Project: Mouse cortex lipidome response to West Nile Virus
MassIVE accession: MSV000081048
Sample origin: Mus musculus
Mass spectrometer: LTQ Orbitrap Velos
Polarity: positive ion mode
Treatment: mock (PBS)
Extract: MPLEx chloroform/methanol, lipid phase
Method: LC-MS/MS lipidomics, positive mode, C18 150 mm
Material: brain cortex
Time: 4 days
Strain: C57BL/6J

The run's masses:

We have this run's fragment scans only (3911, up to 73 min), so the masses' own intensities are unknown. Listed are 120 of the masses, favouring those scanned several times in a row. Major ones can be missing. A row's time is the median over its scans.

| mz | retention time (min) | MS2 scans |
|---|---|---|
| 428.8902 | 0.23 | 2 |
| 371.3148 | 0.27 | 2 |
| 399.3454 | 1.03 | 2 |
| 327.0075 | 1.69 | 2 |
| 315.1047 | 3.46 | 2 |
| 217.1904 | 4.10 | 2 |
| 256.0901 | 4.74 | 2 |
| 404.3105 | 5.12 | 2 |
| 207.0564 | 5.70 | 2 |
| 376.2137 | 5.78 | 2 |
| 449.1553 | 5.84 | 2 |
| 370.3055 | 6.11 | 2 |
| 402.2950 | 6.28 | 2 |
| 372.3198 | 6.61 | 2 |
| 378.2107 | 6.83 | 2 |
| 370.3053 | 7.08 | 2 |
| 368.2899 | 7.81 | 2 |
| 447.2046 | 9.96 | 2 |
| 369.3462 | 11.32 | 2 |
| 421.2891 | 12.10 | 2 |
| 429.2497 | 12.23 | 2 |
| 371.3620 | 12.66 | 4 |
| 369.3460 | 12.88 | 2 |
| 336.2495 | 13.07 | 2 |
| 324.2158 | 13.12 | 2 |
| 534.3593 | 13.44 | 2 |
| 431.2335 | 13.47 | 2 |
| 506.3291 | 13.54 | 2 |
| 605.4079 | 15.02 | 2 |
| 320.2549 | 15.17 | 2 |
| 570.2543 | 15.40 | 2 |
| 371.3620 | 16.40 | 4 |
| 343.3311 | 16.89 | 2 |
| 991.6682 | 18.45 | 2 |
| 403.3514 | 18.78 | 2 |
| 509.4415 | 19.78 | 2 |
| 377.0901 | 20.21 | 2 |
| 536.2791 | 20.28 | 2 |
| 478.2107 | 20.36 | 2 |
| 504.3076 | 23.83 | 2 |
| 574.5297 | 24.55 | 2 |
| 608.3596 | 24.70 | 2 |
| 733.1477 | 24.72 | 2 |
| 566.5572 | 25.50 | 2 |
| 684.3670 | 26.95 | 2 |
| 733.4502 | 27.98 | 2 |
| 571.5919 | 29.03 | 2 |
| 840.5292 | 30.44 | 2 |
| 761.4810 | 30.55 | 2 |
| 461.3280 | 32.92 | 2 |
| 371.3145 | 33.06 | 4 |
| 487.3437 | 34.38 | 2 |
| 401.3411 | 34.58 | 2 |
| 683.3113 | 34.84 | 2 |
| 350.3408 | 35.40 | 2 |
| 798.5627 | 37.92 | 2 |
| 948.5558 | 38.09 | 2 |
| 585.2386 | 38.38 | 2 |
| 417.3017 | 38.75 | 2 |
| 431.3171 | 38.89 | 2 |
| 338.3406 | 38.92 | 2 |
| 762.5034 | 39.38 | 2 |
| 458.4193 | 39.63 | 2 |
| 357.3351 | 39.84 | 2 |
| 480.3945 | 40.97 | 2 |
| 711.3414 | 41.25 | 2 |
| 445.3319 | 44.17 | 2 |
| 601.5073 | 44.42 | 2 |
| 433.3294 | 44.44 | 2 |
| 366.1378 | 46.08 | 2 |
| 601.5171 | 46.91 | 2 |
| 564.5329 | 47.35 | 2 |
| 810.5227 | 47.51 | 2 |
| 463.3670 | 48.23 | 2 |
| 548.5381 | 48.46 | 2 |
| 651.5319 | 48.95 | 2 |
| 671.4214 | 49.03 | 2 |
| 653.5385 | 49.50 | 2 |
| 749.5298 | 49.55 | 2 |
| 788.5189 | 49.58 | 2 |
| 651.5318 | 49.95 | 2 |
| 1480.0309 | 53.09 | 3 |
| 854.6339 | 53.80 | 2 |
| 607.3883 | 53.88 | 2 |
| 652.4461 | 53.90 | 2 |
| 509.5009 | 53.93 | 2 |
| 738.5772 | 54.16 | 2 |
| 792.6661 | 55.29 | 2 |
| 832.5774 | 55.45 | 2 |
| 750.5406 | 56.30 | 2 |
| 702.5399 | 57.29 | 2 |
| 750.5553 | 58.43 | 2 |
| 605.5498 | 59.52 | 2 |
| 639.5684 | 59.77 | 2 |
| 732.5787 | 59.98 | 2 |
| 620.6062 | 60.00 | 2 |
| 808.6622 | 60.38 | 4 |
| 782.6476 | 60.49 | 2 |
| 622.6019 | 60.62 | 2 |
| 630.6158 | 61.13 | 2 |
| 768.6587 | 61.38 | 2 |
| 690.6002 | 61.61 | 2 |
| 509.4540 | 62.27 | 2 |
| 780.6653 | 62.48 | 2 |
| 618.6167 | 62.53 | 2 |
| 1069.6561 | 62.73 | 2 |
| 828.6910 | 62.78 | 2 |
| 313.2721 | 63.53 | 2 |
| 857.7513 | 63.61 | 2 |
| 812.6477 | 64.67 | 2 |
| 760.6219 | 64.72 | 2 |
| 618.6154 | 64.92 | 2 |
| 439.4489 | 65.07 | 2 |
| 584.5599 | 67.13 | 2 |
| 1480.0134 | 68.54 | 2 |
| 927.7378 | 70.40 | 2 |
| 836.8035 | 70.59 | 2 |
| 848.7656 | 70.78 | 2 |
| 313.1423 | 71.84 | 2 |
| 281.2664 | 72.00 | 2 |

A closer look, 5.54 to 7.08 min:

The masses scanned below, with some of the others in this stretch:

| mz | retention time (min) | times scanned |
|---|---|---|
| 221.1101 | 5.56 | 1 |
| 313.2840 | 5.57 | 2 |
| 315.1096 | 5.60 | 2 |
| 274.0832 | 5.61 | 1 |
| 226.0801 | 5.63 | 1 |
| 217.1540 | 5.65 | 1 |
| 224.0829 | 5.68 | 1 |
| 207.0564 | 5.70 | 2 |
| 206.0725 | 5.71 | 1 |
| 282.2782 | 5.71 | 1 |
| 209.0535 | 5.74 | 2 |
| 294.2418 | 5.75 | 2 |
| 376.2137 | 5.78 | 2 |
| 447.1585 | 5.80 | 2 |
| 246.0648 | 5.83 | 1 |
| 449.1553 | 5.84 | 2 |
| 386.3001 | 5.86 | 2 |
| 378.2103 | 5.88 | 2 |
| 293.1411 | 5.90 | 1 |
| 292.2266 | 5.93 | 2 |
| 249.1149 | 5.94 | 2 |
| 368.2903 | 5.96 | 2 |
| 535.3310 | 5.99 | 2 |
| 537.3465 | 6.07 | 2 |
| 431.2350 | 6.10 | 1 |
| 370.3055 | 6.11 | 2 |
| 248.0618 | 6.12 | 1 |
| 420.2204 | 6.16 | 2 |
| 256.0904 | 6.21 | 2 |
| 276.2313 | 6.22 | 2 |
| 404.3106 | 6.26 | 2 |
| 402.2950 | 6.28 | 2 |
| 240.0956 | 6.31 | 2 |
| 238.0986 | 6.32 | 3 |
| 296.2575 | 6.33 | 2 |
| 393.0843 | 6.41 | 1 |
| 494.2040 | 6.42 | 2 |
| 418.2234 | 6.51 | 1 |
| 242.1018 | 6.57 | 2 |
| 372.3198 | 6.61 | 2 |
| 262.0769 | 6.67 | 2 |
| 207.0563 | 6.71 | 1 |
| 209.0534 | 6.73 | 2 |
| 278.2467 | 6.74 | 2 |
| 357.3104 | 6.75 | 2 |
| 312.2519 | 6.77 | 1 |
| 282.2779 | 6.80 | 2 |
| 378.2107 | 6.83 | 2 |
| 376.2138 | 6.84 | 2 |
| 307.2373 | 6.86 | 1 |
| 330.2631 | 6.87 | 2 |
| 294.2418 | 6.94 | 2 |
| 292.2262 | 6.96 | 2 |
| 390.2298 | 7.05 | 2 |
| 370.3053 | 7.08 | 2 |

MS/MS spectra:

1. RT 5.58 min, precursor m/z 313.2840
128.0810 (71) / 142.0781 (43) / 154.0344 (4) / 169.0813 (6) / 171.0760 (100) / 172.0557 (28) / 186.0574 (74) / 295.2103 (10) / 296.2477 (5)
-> Ion formula probably C18H37N2O2+. This scan alone may not settle the call. Some main peaks are unassigned, so the spectrum may be mixed.

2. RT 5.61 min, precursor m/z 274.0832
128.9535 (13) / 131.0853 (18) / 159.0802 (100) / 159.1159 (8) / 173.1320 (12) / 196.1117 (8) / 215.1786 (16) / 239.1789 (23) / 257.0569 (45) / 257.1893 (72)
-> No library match. No formula scored well. Losses from the precursor: NH3 to 257.0569. Low-mass fragments fit 131.0853 C10H11+.

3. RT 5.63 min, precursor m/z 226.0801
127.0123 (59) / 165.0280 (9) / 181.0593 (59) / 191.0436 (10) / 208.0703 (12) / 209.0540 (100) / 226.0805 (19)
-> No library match. No formula scored well. Losses from the precursor: NH3 to 209.0540, H2O to 208.0703, CH3NO to 181.0593.

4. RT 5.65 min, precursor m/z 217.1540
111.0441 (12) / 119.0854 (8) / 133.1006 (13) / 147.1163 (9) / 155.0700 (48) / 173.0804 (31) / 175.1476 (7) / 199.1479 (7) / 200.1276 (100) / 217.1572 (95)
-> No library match. No formula scored well. Losses from the precursor: NH3 to 200.1276.

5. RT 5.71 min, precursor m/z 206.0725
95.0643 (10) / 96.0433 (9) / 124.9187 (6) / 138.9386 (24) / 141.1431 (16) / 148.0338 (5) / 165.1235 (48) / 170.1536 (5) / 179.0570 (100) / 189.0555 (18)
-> Ion formula C12H13ClN+; adduct and structure open. Another ion of the same compound would help confirm this. Some main peaks are unassigned, so the spectrum may be mixed.

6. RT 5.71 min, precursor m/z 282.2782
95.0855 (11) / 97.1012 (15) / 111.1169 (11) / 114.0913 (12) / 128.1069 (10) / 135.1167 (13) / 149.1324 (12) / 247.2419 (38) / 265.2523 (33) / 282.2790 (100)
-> Tentatively the lipid FA 18:1 amide (C18H35NO, [M+H]+).
Fragment ions:
  95.0855 = C7H11+
  97.1012 = C7H13+
  111.1169 = C8H15+
  114.0913 = C6H12NO+
  128.1069 = C7H14NO+
  135.1167 = C10H15+
  149.1324 = C11H17+
  247.2419 = C18H31+
  265.2523 = C18H33O+
  282.2790 = C18H36NO+ (precursor)

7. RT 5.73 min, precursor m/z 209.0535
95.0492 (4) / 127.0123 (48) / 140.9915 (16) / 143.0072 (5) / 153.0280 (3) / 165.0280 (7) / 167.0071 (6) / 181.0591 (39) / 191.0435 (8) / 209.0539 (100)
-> Ion formula probably C12H12ClO+. The selected precursor is its M+2 isotope peak.

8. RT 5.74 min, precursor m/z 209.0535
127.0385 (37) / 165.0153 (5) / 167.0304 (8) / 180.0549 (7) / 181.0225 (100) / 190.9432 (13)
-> Ion formula probably C12H12ClO+. The selected precursor is its M+2 isotope peak.

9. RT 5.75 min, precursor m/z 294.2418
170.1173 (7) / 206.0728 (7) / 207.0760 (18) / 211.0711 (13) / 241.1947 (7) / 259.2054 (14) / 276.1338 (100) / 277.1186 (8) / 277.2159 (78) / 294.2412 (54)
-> Ion formula C18H32NO2+; adduct and structure open.

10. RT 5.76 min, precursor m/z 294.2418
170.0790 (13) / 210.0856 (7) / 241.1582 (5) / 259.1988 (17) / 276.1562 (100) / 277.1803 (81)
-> Ion formula C18H32NO2+; adduct and structure open. This scan alone may not settle the call. Some main peaks are unassigned, so the spectrum may be mixed.

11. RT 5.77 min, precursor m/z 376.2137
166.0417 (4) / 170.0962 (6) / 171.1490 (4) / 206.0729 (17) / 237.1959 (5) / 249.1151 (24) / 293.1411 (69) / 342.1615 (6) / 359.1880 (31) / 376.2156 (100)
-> Likely formula C21H30ClN3O ([M+H]+, ion C21H31ClN3O+).
Fragment ions:
  166.0417 = C9H9ClN+
  170.0962 = C12H12N+
  171.1490 = C9H19N2O+
  206.0729 = C12H13ClN+
  237.1959 = C14H25N2O+
  249.1151 = C14H18ClN2+
  293.1411 = C16H22ClN2O+
  359.1880 = C21H28ClN2O+
  376.2156 = C21H31ClN3O+ (precursor)

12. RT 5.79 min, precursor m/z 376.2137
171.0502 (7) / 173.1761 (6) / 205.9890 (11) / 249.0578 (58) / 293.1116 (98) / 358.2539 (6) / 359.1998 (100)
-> Ion formula probably C21H31ClN3O+. This scan alone may not settle the call. Some main peaks are unassigned, so the spectrum may be mixed.

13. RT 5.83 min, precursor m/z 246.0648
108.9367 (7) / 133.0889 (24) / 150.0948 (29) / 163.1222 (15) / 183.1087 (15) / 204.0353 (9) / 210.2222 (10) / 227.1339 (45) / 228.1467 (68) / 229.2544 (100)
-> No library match. No formula scored well.

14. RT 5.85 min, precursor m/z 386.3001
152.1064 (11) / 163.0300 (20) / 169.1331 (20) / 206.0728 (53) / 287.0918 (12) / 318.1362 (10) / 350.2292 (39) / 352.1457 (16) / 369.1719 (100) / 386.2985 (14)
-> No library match. No formula scored well.

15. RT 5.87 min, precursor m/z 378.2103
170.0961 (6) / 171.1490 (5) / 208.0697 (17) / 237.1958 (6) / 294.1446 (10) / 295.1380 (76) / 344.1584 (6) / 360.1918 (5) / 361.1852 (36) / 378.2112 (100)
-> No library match. No formula scored well. Losses from the precursor: NH3 to 361.1852. Low-mass fragments fit 170.0961 C12H12N+.

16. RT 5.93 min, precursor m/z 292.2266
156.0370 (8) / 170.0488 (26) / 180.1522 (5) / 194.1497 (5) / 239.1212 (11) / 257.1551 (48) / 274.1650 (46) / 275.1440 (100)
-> Ion formula probably C18H30NO2+. Some main peaks are unassigned, so the spectrum may be mixed.

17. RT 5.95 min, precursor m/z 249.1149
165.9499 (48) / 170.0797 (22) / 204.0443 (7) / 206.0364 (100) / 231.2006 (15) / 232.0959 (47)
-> Ion formula C14H18ClN2+; adduct and structure open. This scan alone may not settle the call. Some main peaks are unassigned, so the spectrum may be mixed.

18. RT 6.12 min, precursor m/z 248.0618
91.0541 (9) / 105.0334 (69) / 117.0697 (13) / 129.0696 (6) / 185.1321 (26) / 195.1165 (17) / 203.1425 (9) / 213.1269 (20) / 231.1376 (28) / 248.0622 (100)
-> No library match. No formula scored well.

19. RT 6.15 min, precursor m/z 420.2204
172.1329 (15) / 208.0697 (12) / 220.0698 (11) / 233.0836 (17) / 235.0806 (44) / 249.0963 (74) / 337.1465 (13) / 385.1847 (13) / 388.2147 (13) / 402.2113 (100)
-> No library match. No formula scored well. Losses from the precursor: H2O to 402.2113, H2O + NH3 to 385.1847.

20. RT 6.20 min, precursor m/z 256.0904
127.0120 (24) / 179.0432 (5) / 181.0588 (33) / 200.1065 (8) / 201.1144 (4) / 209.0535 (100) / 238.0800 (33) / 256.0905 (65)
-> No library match. No formula scored well. Losses from the precursor: H2O to 238.0800, C2H5NO2 to 181.0588.

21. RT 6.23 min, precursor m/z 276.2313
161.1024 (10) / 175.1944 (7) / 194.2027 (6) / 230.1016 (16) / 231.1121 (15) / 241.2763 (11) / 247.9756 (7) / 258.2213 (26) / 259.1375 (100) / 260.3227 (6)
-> Ion formula probably C18H30NO+. Some main peaks are unassigned, so the spectrum may be mixed.

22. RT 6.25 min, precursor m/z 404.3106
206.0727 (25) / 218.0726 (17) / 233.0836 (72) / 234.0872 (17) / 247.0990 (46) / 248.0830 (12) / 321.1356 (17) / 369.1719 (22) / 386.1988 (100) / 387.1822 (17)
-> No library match. No formula scored well.

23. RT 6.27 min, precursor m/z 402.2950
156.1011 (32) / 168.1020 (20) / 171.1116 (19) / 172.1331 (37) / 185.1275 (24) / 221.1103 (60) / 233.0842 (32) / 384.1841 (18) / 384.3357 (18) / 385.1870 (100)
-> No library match. No formula scored well. Low-mass fragments fit 172.1331 C9H18NO2+.

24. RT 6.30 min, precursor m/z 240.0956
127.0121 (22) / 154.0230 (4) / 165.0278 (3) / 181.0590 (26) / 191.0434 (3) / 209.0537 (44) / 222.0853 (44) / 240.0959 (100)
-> Ion formula probably C13H17ClNO+. The selected precursor is its M+2 isotope peak.

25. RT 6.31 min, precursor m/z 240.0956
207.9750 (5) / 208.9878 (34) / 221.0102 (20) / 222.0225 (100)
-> Ion formula probably C13H17ClNO+. The selected precursor is its M+2 isotope peak.

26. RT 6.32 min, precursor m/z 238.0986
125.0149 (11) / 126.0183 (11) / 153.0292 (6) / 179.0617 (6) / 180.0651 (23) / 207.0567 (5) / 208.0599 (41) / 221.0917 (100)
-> Ion formula C13H17ClNO+; adduct and structure open. Some main peaks are unassigned, so the spectrum may be mixed.

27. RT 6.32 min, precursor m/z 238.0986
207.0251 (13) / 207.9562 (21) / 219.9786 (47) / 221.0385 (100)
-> Ion formula C13H17ClNO+; adduct and structure open. This scan alone may not settle the call. Some main peaks are unassigned, so the spectrum may be mixed.

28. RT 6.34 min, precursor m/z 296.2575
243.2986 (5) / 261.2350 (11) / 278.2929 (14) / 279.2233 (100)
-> Ion formula C18H34NO2+; adduct and structure open. This scan alone may not settle the call. Some main peaks are unassigned, so the spectrum may be mixed.

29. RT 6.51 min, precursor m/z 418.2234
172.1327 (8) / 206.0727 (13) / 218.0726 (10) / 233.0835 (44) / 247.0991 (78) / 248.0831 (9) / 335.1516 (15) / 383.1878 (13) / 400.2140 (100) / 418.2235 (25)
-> Likely formula C23H32ClN3O2 ([M+H]+, ion C23H33ClN3O2+).
Fragment ions:
  172.1327 = C9H18NO2+
  206.0727 = C12H13ClN+
  218.0726 = C13H13ClN+
  233.0835 = C13H14ClN2+
  247.0991 = C14H16ClN2+
  248.0831 = C14H15ClNO+
  335.1516 = C18H24ClN2O2+
  383.1878 = C23H28ClN2O+
  400.2140 = C23H31ClN3O+
  418.2235 = C23H33ClN3O2+ (precursor)

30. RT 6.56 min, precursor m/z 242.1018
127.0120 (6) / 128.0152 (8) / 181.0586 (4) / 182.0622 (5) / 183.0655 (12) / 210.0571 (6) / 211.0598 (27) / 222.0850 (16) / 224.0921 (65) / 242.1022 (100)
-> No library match. Ranked ion formulas (unconfirmed): C11H16NO5+, score 0.91. If right, neutral C11H15NO5, [M+H]+. Under C11H16NO5+: fragment formulas: 224.0921 C11H14NO4+, 211.0598 C10H11O5+, 183.0655 C9H11O4+. Losses from the precursor: H2O to 224.0921, CH5N to 211.0598.

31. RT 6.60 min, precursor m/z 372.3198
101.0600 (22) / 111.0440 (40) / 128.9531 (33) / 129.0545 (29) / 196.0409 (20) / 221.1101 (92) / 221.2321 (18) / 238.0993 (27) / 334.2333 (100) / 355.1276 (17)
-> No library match. No formula scored well. Low-mass fragments fit 129.0545 C6H9O3+, 111.0440 C6H7O2+, 101.0600 C5H9O2+.

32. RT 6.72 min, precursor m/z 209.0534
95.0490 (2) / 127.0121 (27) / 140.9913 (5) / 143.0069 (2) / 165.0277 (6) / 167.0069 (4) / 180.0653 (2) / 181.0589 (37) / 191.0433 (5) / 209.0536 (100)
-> Ion formula C12H12ClO+; adduct and structure open. The selected precursor is its M+2 isotope peak.

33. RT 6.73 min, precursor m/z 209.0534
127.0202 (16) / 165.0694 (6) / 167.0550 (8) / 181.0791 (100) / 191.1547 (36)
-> Ion formula probably C12H12ClO+. The selected precursor is its M+2 isotope peak.

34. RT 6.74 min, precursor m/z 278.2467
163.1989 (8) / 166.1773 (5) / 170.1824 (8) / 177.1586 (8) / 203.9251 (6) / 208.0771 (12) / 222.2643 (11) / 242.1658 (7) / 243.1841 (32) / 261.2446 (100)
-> Ion formula probably C18H32NO+.
Fragment ions:
  261.2446 = C18H31N+•

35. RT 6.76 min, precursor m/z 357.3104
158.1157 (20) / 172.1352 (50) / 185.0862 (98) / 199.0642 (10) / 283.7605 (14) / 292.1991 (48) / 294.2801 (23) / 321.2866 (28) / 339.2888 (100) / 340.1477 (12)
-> Ion formula probably C20H41N2O3+. This scan alone may not settle the call. Some main peaks are unassigned, so the spectrum may be mixed.

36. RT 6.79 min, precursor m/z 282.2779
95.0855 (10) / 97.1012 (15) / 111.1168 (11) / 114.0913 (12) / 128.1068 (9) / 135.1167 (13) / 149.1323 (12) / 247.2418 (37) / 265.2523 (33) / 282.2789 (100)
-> Tentatively the lipid FA 18:1 amide (C18H35NO, [M+H]+).
Fragment ions:
  95.0855 = C7H11+
  97.1012 = C7H13+
  111.1168 = C8H15+
  114.0913 = C6H12NO+
  128.1068 = C7H14NO+
  135.1167 = C10H15+
  149.1323 = C11H17+
  247.2418 = C18H31+
  265.2523 = C18H33O+
  282.2789 = C18H36NO+ (precursor)

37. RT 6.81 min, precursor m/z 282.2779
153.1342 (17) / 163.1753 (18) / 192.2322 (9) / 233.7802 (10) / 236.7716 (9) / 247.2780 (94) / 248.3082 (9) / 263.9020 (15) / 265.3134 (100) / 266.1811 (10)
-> Ion formula probably C18H36NO+. Some main peaks are unassigned, so the spectrum may be mixed.

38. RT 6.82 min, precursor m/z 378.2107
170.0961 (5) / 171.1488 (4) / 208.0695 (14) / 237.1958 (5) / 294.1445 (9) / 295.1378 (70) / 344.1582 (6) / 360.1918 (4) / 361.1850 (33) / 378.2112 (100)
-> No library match. No formula scored well. Losses from the precursor: NH3 to 361.1850. Low-mass fragments fit 170.0961 C12H12N+.

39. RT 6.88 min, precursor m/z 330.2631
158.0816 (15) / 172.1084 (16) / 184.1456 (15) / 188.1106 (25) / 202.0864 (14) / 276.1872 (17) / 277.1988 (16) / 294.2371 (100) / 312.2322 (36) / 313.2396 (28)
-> Ion formula probably C18H36NO4+.

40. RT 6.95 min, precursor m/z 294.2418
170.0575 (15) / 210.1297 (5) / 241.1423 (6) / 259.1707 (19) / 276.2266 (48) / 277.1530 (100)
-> Ion formula C18H32NO2+; adduct and structure open. This scan alone may not settle the call. Some main peaks are unassigned, so the spectrum may be mixed.

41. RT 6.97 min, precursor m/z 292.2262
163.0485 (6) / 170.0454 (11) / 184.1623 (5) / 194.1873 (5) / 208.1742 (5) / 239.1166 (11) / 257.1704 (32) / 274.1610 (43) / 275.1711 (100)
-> Ion formula C18H30NO2+; adduct and structure open. This scan alone may not settle the call. Some main peaks are unassigned, so the spectrum may be mixed.

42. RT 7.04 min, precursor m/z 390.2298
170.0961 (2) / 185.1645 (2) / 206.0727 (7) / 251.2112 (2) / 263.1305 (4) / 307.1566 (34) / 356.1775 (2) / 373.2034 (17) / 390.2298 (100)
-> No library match. Ranked ion formulas (unconfirmed): C22H33ClN3O+, score 0.31. Losses from the precursor: NH3 to 373.2034. Low-mass fragments fit 170.0961 C12H12N+.

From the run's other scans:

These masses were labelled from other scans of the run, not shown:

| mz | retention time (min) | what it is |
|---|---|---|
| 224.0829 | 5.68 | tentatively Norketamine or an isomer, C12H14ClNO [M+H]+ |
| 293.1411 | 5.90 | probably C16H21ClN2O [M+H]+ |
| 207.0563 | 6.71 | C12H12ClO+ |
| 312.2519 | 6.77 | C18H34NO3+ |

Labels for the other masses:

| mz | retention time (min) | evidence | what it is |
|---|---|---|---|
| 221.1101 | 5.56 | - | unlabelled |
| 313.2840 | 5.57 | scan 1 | tentatively C18H37N2O2+ (the spectrum may be mixed) |
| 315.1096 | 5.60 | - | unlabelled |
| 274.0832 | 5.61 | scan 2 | unlabelled |
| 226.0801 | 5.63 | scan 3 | unlabelled |
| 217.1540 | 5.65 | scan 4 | unlabelled |
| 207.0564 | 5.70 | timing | probably [M+H-NH3]+ of the molecule that gives 224.0829 (tentatively Norketamine or an isomer) |
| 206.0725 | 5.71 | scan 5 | probably C12H13ClN+ (the spectrum may be mixed) |
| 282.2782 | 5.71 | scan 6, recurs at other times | tentatively FA 18:1 amide, C18H35NO [M+H]+, usually a lab contaminant (perhaps background, or a peak's tail) |
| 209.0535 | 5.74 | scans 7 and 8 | perhaps an isotope peak of C12H12ClO+ |
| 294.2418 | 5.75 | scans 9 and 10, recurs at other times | probably C18H32NO2+ (perhaps background, or a peak's tail) |
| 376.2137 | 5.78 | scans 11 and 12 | probably C21H30ClN3O [M+H]+ |
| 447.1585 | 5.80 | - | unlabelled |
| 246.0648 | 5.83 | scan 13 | unlabelled |
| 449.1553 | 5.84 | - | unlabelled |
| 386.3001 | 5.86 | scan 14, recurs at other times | unlabelled (perhaps background, or a peak's tail) |
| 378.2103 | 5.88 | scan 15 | unlabelled |
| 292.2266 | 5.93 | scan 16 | tentatively C18H30NO2+ (the spectrum may be mixed) |
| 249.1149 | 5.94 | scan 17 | probably C14H18ClN2+ (the spectrum may be mixed) |
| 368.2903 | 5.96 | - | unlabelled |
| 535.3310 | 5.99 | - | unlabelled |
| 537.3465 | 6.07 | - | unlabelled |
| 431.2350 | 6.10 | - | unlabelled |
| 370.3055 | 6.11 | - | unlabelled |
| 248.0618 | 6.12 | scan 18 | unlabelled |
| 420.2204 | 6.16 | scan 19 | unlabelled |
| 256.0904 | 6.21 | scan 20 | unlabelled |
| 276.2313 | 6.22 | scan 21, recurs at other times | tentatively C18H30NO+ (the spectrum may be mixed) (perhaps background, or a peak's tail) |
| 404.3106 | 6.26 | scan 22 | unlabelled |
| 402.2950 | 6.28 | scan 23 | unlabelled |
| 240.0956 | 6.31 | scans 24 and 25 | perhaps an isotope peak of C13H17ClNO+ |
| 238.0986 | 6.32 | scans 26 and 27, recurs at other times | probably C13H17ClNO+ (the spectrum may be mixed) (perhaps background, or a peak's tail) |
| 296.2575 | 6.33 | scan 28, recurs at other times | probably C18H34NO2+ (the spectrum may be mixed) (perhaps background, or a peak's tail) |
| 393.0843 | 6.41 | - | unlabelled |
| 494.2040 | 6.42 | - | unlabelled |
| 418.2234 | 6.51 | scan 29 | probably C23H32ClN3O2 [M+H]+ |
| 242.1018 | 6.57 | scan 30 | unlabelled |
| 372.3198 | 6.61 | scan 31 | unlabelled |
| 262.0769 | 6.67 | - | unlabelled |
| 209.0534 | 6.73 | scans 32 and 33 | perhaps an isotope peak of C12H12ClO+ |
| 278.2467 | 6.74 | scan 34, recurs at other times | tentatively C18H32NO+ (perhaps background, or a peak's tail) |
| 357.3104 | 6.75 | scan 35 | tentatively C20H41N2O3+ (the spectrum may be mixed) |
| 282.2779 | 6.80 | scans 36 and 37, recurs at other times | tentatively FA 18:1 amide, C18H35NO [M+H]+, usually a lab contaminant (perhaps background, or a peak's tail) |
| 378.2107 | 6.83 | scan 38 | unlabelled |
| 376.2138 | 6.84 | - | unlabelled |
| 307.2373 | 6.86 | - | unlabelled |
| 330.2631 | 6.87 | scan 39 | tentatively C18H36NO4+ |
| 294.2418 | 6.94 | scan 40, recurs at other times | probably C18H32NO2+ (the spectrum may be mixed) (perhaps background, or a peak's tail) |
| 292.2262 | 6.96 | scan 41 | probably C18H30NO2+ (the spectrum may be mixed) |
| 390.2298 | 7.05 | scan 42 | unlabelled |
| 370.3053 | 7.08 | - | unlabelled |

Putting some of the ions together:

- At 5.68 min, 2 masses probably come from one molecule, tentatively Norketamine or an isomer (C12H14ClNO): 224.0829 [M+H]+ and 207.0564 [M+H-NH3]+.